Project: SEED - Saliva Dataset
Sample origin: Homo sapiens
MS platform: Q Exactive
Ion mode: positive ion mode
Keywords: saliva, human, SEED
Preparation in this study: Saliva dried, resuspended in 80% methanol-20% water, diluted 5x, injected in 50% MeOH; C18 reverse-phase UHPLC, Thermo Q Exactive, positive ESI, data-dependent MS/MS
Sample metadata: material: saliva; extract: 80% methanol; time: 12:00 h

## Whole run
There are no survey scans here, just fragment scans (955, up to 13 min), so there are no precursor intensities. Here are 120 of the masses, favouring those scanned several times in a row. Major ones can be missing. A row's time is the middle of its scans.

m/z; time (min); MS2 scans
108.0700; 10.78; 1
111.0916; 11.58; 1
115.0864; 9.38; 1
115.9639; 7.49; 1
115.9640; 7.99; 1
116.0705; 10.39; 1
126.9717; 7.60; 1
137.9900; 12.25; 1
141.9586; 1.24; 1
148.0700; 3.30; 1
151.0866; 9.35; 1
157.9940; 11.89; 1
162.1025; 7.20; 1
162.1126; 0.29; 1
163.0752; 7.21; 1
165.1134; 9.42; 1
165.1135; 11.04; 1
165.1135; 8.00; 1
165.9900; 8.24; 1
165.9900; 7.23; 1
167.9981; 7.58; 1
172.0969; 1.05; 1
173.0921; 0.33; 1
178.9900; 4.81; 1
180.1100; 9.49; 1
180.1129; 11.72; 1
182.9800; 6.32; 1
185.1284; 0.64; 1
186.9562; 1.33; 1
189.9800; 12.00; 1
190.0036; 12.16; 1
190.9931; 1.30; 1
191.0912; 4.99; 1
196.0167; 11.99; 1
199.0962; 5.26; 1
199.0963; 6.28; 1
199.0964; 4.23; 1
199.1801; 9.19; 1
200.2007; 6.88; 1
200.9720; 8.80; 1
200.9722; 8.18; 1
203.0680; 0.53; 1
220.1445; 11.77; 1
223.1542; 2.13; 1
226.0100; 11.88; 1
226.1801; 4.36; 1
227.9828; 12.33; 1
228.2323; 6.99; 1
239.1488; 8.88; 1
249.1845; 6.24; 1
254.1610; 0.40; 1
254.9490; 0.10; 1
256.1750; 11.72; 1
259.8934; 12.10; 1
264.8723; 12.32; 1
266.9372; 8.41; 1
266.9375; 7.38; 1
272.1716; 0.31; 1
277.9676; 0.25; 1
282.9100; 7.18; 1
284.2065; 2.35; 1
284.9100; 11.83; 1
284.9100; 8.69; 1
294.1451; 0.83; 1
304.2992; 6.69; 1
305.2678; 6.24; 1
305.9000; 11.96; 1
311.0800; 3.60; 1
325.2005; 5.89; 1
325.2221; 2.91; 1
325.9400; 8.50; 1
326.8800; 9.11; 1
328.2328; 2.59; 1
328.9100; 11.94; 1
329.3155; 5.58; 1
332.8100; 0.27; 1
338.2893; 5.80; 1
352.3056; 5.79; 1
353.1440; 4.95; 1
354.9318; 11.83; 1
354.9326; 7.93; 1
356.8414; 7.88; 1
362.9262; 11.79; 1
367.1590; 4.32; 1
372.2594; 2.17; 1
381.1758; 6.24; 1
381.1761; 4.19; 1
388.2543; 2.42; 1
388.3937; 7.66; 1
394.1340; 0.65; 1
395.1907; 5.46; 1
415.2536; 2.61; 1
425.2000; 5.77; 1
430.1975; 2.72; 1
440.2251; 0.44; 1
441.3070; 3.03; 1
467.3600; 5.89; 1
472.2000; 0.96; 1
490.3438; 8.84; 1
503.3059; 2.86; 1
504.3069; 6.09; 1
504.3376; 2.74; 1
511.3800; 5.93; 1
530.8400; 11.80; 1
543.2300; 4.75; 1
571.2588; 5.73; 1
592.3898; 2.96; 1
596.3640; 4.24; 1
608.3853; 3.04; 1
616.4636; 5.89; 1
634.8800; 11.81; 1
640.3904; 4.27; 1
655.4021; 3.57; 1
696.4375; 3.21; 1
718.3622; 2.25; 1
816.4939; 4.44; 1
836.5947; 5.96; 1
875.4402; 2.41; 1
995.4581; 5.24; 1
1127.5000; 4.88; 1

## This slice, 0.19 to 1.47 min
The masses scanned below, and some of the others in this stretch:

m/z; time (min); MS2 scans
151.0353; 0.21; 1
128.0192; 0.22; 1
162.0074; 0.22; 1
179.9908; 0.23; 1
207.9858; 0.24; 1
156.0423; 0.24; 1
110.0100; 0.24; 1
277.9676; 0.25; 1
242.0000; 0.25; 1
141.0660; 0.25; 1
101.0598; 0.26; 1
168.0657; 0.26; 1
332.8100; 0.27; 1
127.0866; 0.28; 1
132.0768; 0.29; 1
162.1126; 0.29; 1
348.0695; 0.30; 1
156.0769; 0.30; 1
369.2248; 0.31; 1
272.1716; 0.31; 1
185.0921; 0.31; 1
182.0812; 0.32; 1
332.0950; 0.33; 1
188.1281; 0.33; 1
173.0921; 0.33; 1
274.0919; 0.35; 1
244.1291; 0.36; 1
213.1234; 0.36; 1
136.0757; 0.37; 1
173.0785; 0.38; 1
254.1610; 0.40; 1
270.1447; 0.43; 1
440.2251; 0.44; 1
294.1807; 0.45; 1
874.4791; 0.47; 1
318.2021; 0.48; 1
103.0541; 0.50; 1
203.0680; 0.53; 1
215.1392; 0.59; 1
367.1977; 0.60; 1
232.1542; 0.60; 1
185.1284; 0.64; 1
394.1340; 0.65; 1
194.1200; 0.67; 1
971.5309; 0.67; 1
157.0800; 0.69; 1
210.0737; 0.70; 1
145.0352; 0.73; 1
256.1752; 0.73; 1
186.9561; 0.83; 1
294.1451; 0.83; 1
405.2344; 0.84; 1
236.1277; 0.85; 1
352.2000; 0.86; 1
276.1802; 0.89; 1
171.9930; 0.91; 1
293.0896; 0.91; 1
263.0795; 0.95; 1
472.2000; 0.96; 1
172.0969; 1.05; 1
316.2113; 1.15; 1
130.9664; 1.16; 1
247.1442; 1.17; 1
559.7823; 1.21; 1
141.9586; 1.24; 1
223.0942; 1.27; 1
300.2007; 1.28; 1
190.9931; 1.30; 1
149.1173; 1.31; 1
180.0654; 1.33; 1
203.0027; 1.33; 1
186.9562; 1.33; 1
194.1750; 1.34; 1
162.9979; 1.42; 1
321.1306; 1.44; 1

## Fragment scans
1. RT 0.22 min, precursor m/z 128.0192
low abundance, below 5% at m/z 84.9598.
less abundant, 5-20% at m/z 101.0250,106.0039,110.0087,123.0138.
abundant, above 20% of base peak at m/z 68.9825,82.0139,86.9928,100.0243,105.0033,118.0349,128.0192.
Likely magnesium adduct ion: MgC3H6NO3+. Confidence 0.73.

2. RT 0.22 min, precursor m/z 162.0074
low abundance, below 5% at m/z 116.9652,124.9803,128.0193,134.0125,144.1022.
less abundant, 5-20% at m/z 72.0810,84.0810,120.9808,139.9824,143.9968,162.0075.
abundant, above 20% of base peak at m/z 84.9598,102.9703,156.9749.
Reads as inorganic or metal-containing ion. Confidence 0.80.

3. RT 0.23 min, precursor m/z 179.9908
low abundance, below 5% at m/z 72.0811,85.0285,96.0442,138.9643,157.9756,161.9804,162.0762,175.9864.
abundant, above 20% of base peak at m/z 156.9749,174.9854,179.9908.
Reads as inorganic or metal-containing ion. Confidence 0.80.

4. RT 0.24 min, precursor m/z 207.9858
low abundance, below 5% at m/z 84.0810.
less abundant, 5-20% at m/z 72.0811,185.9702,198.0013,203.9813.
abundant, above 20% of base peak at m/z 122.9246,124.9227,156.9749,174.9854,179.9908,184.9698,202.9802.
Reads as inorganic or metal-containing ion. Confidence 0.80.

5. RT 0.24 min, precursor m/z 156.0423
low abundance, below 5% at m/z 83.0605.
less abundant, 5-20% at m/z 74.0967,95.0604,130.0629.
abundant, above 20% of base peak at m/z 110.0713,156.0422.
Reads as inorganic or metal-containing ion. A better scan would help confirm this. Confidence 0.76.

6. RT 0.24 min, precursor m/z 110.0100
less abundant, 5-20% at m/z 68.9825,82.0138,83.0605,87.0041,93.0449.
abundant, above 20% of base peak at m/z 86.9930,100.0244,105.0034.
Formula: undetermined. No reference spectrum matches.

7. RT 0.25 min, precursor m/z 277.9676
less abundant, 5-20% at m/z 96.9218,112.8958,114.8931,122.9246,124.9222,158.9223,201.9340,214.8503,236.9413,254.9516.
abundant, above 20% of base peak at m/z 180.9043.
Reads as inorganic or metal-containing ion. Confidence 0.80.

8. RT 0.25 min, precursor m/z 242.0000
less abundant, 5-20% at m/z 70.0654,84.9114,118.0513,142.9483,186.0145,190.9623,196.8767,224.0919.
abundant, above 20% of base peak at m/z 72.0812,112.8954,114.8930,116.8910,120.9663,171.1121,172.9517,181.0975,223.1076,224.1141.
Reads as inorganic or metal-containing ion. A better scan would help confirm this. Confidence 0.78.

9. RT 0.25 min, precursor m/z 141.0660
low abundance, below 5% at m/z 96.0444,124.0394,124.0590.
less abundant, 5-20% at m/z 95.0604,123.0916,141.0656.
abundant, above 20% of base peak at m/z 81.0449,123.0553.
[M+H]+ of C6H8N2O2; best candidate, uncertain: imidazole propionate, O=C(O)CCc1c[nH]cn1. Confidence 0.52. Likely class: Azoles.
Ranked candidates for C6H8N2O2 [M+H]+: 0.52 imidazole propionate, O=C(O)CCc1c[nH]cn1; 0.05 2-(1,2-dihydropyrazin-2-yl)acetic acid, O=C(O)CC1C=NC=CN1; 0.43 something else
Peak formulas, by exact mass: 81.0449 C4H5N2+; 95.0604 C5H7N2+; 123.0553 C6H7N2O+; 141.0656 C6H9N2O2+ (precursor)

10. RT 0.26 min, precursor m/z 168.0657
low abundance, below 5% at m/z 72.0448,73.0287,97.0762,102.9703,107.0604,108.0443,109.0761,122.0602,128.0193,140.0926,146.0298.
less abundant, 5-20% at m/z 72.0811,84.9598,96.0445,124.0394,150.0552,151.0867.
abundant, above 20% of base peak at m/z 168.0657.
The ion is C8H10NO3+.

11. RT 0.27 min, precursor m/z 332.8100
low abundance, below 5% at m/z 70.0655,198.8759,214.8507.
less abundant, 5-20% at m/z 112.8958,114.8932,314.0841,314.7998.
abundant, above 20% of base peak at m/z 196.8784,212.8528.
Reads as inorganic or metal-containing ion. Confidence 0.80.

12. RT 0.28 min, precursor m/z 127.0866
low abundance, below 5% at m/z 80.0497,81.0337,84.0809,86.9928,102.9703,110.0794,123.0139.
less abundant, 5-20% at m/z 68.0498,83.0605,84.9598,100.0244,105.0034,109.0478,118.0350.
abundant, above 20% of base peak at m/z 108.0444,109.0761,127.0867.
Ion C6H11N2O+, likely [M+H]+ of C6H10N2O; structure open.

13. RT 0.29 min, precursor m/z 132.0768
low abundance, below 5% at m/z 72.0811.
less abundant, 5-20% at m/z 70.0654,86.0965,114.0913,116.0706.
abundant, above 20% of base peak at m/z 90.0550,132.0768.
[M+H]+ of C4H9N3O2, probably Creatine, CN(CC(=O)O)C(=N)N. Confidence 0.88. Likely class: Carboxylic acids and derivatives.
Ranked candidates for C4H9N3O2 [M+H]+: 0.88 Creatine, CN(CC(=O)O)C(=N)N; 0.12 something else
Peak formulas, by exact mass: 90.0550 C3H8NO2+; 132.0768 C4H10N3O2+ (precursor)

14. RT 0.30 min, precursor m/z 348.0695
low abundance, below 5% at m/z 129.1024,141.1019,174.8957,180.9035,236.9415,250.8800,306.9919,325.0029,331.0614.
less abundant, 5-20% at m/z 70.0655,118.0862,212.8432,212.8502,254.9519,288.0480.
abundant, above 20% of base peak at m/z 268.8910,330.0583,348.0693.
[M+H]+ of C10H14N5O7P; best candidate, uncertain: adenosine 5'-monophosphate, Nc1ncnc2c1ncn2C1OC(COP(=O)(O)O)C(O)C1O. Confidence 0.70. Likely class: Purine nucleotides. A better scan would help confirm this.
Ranked candidates for C10H14N5O7P [M+H]+: 0.70 adenosine 5'-monophosphate, Nc1ncnc2c1ncn2C1OC(COP(=O)(O)O)C(O)C1O; 0.03 2'-Adenylic acid, Nc1ncnc2c1ncn2C1OC(CO)C(O)C1OP(=O)(O)O; 0.27 something else
Peak formulas, by exact mass: 70.0655 C4H8N+; 118.0862 C5H12NO2+; 129.1024 C6H13N2O+; 141.1019 C7H13N2O+; 288.0480 C8H11N5O5P+; 330.0583 C10H13N5O6P+; 348.0693 C10H15N5O7P+ (precursor)

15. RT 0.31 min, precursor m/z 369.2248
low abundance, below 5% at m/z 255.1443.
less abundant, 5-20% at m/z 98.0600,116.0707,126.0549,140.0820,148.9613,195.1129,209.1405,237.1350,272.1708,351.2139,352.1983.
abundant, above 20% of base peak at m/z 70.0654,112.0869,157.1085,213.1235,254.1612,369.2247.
Likely H-arg-pro-pro-oh sulfate salt, NC(N)=NCCCC(N)C(=O)N1CCCC1C(=O)N1CCCC1C(=O)O or a close isomer (C16H28N6O4, [M+H]+). Confidence 0.76. Likely class: Polypeptides.
Peak formulas, by exact mass: 70.0654 C4H8N+; 98.0600 C5H8NO+; 112.0869 C5H10N3+; 116.0707 C5H10NO2+; 126.0549 C6H8NO2+; 140.0820 C6H10N3O+; 157.1085 C6H13N4O+; 195.1129 C10H15N2O2+; 209.1405 C10H17N4O+; 213.1235 C10H17N2O3+; 237.1350 C11H17N4O2+; 254.1612 C11H20N5O2+; 255.1443 C11H19N4O3+; 272.1708 C11H22N5O3+; 351.2139 C16H27N6O3+; 352.1983 C16H26N5O4+; 369.2247 C16H29N6O4+ (precursor)

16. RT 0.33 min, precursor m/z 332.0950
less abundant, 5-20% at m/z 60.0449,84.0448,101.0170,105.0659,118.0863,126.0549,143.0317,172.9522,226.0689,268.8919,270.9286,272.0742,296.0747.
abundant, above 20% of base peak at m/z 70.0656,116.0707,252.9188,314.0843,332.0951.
Likely N-acetylneuraminate, CC(=O)NC1C(O)CC(O)(C(=O)O)OC1C(O)C(O)CO or a close isomer (C11H19NO9, [M+Na]+). Confidence 0.75.
Ranked candidates for C11H19NO9 [M+Na]+: 0.25 N-acetylneuraminate, CC(=O)NC1C(O)CC(O)(C(=O)O)OC1C(O)C(O)CO; 0.08 CC(=O)N(O)C1C(O)CC(O)(C(=O)O)OC1CC(O)CO; 0.08 CC(=O)NC1C(O)CC(O)(C(=O)O)OC(C(O)CO)C1O; 0.05 CC(=O)NC(O)(CC(=O)C(=O)O)CC(O)C(O)C(O)CO; 0.04 CC(=O)NC1C(O)CC(O)(C(=O)O)OC(CO)C(O)C1O; 0.50 something else
Peak formulas, by exact mass: 60.0449 C2H6NO+; 70.0656 C4H8N+; 84.0448 C4H6NO+; 116.0707 C5H10NO2+; 118.0863 C5H12NO2+; 126.0549 C6H8NO2+; 143.0317 C4H8NaO4+; 226.0689 C8H13NNaO5+; 272.0742 C9H15NNaO7+; 314.0843 C11H17NNaO8+; 332.0951 C11H19NNaO9+ (precursor)

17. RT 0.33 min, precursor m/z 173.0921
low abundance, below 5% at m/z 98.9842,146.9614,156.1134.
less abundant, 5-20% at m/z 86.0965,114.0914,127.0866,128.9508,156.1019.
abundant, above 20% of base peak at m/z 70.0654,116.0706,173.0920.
Likely Glycyl-L-proline, NCC(=O)N1CCCC1C(=O)O or a close isomer (C7H12N2O3, [M+H]+). Confidence 0.86. Likely class: Carboxylic acids and derivatives.
Peak formulas, by exact mass: 70.0654 C4H8N+; 86.0965 C5H12N+; 114.0914 C6H12NO+; 116.0706 C5H10NO2+; 127.0866 C6H11N2O+; 173.0920 C7H13N2O3+ (precursor)

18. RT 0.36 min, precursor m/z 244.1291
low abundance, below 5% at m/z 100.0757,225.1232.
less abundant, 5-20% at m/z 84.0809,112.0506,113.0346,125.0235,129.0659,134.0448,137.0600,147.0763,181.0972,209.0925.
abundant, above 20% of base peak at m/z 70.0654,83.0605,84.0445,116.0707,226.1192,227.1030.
[M+H]+ of C10H17N3O4; a weak lead is glutaminylproline, NC(=O)CCC(N)C(=O)N1CCCC1C(=O)O or something close to it. Confidence 0.60. Likely class: Carboxylic acids and derivatives.
Peak formulas, by exact mass: 70.0654 C4H8N+; 83.0605 C4H7N2+; 84.0445 C4H6NO+; 84.0809 C5H10N+; 100.0757 C5H10NO+; 112.0506 C4H6N3O+; 113.0346 C4H5N2O2+; 116.0707 C5H10NO2+; 125.0235 C6H5O3+; 129.0659 C5H9N2O2+; 134.0448 C4H8NO4+; 137.0600 C8H9O2+; 147.0763 C5H11N2O3+; 181.0972 C9H13N2O2+; 209.0925 C10H13N2O3+; 226.1192 C10H16N3O3+; 227.1030 C10H15N2O4+

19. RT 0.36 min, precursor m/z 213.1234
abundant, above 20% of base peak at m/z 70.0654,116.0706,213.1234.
Likely Pro-Pro, O=C(O)C1CCCN1C(=O)C1CCCN1 or a close isomer (C10H16N2O3, [M+H]+). Confidence 0.74. Likely class: Carboxylic acids and derivatives.
Peak formulas, by exact mass: 70.0654 C4H8N+; 116.0706 C5H10NO2+; 213.1234 C10H17N2O3+ (precursor)

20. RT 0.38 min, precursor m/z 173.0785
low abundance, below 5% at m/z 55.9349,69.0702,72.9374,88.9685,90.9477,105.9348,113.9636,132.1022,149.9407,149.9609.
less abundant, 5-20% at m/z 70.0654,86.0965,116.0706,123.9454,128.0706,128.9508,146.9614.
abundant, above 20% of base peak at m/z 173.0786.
Reads as inorganic or metal-containing ion. A better scan would help confirm this. Confidence 0.78.

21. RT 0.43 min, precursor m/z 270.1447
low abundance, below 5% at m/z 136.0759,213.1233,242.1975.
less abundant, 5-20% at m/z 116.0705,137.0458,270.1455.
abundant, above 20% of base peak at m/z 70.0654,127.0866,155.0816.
Likely Gly-Pro-Pro, NCC(=O)N1CCCC1C(=O)N1CCCC1C(=O)O or a close isomer (C12H19N3O4, [M+H]+). Confidence 0.80. Likely class: Polypeptides.
Peak formulas, by exact mass: 70.0654 C4H8N+; 116.0705 C5H10NO2+; 127.0866 C6H11N2O+; 155.0816 C7H11N2O2+; 270.1455 C12H20N3O4+ (precursor)

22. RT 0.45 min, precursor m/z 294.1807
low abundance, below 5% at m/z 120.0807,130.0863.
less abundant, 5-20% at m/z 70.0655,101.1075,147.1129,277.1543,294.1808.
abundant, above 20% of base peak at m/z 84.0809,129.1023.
[M+H]+ of C15H23N3O3; a weak lead is Lysylphenylalanine, NCCCCC(N)C(=O)NC(Cc1ccccc1)C(=O)O or something close to it. Confidence 0.58. Likely class: Carboxylic acids and derivatives.
Peak formulas, by exact mass: 70.0655 C4H8N+; 84.0809 C5H10N+; 101.1075 C5H13N2+; 120.0807 C8H10N+; 129.1023 C6H13N2O+; 147.1129 C6H15N2O2+; 277.1543 C15H21N2O3+; 294.1808 C15H24N3O3+ (precursor)

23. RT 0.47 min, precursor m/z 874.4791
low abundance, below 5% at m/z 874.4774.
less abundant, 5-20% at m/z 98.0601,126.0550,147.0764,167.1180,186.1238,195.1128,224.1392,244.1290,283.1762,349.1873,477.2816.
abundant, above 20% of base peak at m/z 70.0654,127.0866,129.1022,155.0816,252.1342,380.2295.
Ion C40H64N11O11+, likely [M+H]+ of C40H63N11O11; structure open. Confidence 0.86. Likely class: Polypeptides.
Ranked candidates for C40H63N11O11 [M+H]+: 0.14 NCCCCC(NC(=O)CNC(=O)C1CCCN1C(=O)C1CCCN1C(=O)C1CCCN1C(=O)C1CCCN1C(=O)CN)C(=O)N1CCCC1C(=O)NC(CCC(N)=O)C(=O)O (in silico); 0.86 something else
Peak formulas, by exact mass: 70.0654 C4H8N+; 98.0601 C5H8NO+; 126.0550 C6H8NO2+; 127.0866 C6H11N2O+; 129.1022 C6H13N2O+; 147.0764 C5H11N2O3+; 155.0816 C7H11N2O2+; 167.1180 C9H15N2O+; 186.1238 C8H16N3O2+; 195.1128 C10H15N2O2+; 224.1392 C11H18N3O2+; 244.1290 C10H18N3O4+; 252.1342 C12H18N3O3+; 874.4774 C40H64N11O11+ (precursor)

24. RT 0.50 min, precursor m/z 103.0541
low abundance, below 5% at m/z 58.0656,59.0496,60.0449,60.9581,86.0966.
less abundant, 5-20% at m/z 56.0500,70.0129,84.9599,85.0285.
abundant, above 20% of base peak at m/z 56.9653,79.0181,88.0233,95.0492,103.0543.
The ion is C8H7+. A better scan would help confirm this. Much of the strong signal is not assigned to this ion.

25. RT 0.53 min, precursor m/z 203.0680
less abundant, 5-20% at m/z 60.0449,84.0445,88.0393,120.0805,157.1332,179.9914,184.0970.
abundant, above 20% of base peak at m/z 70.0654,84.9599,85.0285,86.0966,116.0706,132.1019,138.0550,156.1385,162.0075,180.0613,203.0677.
Low-mass fragments fit 138.0550 C7H8NO2+, 116.0706 C5H10NO2+, 88.0393 C3H6NO2+, 86.0966 C5H12N+, 85.0285 C4H5O2+, 84.0445 C4H6NO+, 70.0654 C4H8N+, 60.0449 C2H6NO+. Formula: undetermined. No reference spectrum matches.

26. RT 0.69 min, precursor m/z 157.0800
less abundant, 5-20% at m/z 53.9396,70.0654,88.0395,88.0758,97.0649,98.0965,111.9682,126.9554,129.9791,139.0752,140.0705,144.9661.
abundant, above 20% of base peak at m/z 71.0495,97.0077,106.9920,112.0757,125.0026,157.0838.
Low-mass fragments fit 98.0965 C6H12N+, 70.0654 C4H8N+. Formula: undetermined. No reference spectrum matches.

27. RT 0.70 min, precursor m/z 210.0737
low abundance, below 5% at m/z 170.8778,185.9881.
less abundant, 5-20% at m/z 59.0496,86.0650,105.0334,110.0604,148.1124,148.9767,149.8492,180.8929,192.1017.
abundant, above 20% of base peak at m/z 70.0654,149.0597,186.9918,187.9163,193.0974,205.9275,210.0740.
The ion is C8H13NNaO4+. This ion alone may not settle the call.

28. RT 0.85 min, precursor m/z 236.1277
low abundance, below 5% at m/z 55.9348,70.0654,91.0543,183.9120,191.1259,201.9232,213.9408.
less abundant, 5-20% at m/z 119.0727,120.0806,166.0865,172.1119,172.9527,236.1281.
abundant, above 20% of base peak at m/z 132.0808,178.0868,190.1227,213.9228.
[M+H]+ of C13H17NO3; best candidate, uncertain: 2-(3-oxobutylamino)-3-phenylpropanoic acid, CC(=O)CCNC(Cc1ccccc1)C(=O)O. Confidence 0.64. Likely class: Carboxylic acids and derivatives.
Ranked candidates for C13H17NO3 [M+H]+: 0.64 2-(3-oxobutylamino)-3-phenylpropanoic acid, CC(=O)CCNC(Cc1ccccc1)C(=O)O; 0.36 something else
Peak formulas, by exact mass: 119.0727 C8H9N+•; 120.0806 C8H10N+; 132.0808 C9H10N+; 166.0865 C9H12NO2+; 172.1119 C12H14N+; 178.0868 C10H12NO2+; 190.1227 C12H16NO+; 236.1281 C13H18NO3+ (precursor)

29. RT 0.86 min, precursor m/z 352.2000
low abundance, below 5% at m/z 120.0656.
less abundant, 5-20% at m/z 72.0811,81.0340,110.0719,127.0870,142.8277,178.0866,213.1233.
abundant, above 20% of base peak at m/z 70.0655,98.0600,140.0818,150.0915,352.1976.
Low-mass fragments fit 150.0915 C9H12NO+, 140.0818 C6H10N3O+, 127.0870 C6H11N2O+, 98.0600 C5H8NO+, 81.0340 C5H5O+, 72.0811 C4H10N+, 70.0655 C4H8N+. Formula: undetermined. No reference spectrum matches.

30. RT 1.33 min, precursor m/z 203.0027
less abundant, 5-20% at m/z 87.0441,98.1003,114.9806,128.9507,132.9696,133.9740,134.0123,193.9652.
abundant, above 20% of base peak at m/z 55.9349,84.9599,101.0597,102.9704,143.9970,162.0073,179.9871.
Formula: undetermined. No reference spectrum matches.

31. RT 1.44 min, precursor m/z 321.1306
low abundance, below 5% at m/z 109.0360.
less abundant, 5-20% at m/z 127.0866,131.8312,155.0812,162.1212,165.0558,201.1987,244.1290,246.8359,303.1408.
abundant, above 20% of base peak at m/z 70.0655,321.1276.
Low-mass fragments fit 127.0866 C6H11N2O+, 70.0655 C4H8N+. Formula candidates: C13H17N6O4+ 0.14. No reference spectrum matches.

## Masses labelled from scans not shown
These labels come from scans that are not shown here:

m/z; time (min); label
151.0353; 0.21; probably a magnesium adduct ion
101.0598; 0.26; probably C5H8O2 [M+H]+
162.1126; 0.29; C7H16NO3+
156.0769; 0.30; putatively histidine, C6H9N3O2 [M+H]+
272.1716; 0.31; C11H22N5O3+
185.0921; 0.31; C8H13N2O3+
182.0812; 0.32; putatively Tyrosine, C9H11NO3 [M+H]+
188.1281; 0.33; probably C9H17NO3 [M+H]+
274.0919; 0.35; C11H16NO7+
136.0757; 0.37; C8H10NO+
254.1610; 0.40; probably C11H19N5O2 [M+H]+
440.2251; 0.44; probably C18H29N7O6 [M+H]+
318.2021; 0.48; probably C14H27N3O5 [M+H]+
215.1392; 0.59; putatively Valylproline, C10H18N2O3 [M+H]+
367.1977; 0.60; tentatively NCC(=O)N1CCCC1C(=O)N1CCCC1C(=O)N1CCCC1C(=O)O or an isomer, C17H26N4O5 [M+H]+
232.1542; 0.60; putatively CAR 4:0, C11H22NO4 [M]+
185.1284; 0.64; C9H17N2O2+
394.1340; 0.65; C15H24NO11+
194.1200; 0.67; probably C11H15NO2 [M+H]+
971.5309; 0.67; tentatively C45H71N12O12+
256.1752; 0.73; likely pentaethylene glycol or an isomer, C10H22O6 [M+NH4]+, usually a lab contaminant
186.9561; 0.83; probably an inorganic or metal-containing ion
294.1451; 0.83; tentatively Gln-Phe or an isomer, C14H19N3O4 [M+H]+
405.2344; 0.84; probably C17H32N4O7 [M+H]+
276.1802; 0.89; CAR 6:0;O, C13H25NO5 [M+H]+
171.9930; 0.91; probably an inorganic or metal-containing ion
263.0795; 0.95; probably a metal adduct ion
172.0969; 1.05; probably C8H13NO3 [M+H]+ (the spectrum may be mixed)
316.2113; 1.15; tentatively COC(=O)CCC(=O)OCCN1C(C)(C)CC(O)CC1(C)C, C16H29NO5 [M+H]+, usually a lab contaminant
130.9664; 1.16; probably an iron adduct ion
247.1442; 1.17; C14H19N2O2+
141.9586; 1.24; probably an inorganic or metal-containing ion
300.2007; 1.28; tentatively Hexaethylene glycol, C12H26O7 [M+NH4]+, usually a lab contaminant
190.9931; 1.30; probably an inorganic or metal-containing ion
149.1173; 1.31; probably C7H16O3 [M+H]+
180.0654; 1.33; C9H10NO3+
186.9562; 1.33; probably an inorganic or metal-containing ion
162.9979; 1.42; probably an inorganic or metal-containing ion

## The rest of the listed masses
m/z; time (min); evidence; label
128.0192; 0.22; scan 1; probably a magnesium adduct ion
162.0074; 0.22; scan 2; probably an inorganic or metal-containing ion
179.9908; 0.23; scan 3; probably an inorganic or metal-containing ion
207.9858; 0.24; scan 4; probably an inorganic or metal-containing ion
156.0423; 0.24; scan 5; probably an inorganic or metal-containing ion
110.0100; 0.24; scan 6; unlabelled
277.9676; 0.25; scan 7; probably an inorganic or metal-containing ion
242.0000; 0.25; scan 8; probably an inorganic or metal-containing ion
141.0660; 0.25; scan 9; tentatively imidazole propionate, C6H8N2O2 [M+H]+
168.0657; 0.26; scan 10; probably C8H10NO3+
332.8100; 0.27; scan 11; probably an inorganic or metal-containing ion
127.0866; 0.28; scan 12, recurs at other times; probably C6H10N2O [M+H]+ (perhaps background, or a peak's tail)
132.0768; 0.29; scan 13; likely Creatine, C4H9N3O2 [M+H]+
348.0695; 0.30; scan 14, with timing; tentatively adenosine 5'-monophosphate, C10H14N5O7P [M+H]+, though it may just be [M+K]+ of the molecule that gives 332.0950 (likely N-acetylneuraminate or an isomer)
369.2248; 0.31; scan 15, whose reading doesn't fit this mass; unlabelled
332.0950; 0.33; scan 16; likely N-acetylneuraminate or an isomer, C11H19NO9 [M+Na]+
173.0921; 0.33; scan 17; likely Glycyl-L-proline or an isomer, C7H12N2O3 [M+H]+
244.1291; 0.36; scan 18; tentatively glutaminylproline or an isomer, C10H17N3O4 [M+H]+
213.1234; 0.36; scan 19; likely Pro-Pro or an isomer, C10H16N2O3 [M+H]+
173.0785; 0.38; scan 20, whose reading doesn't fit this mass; unlabelled
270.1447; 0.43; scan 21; likely Gly-Pro-Pro or an isomer, C12H19N3O4 [M+H]+
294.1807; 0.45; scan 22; tentatively Lysylphenylalanine or an isomer, C15H23N3O3 [M+H]+
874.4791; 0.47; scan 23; probably C40H63N11O11 [M+H]+
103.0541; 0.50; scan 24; probably C8H7+ (the spectrum may be mixed)
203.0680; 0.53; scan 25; unlabelled
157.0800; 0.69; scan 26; unlabelled
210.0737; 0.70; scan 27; probably C8H13NNaO4+
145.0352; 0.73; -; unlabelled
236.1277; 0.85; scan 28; tentatively 2-(3-oxobutylamino)-3-phenylpropanoic acid, C13H17NO3 [M+H]+
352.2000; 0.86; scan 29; unlabelled
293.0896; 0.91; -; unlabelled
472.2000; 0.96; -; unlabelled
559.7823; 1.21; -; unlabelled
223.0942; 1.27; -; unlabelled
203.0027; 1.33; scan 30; unlabelled
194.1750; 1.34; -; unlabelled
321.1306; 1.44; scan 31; unlabelled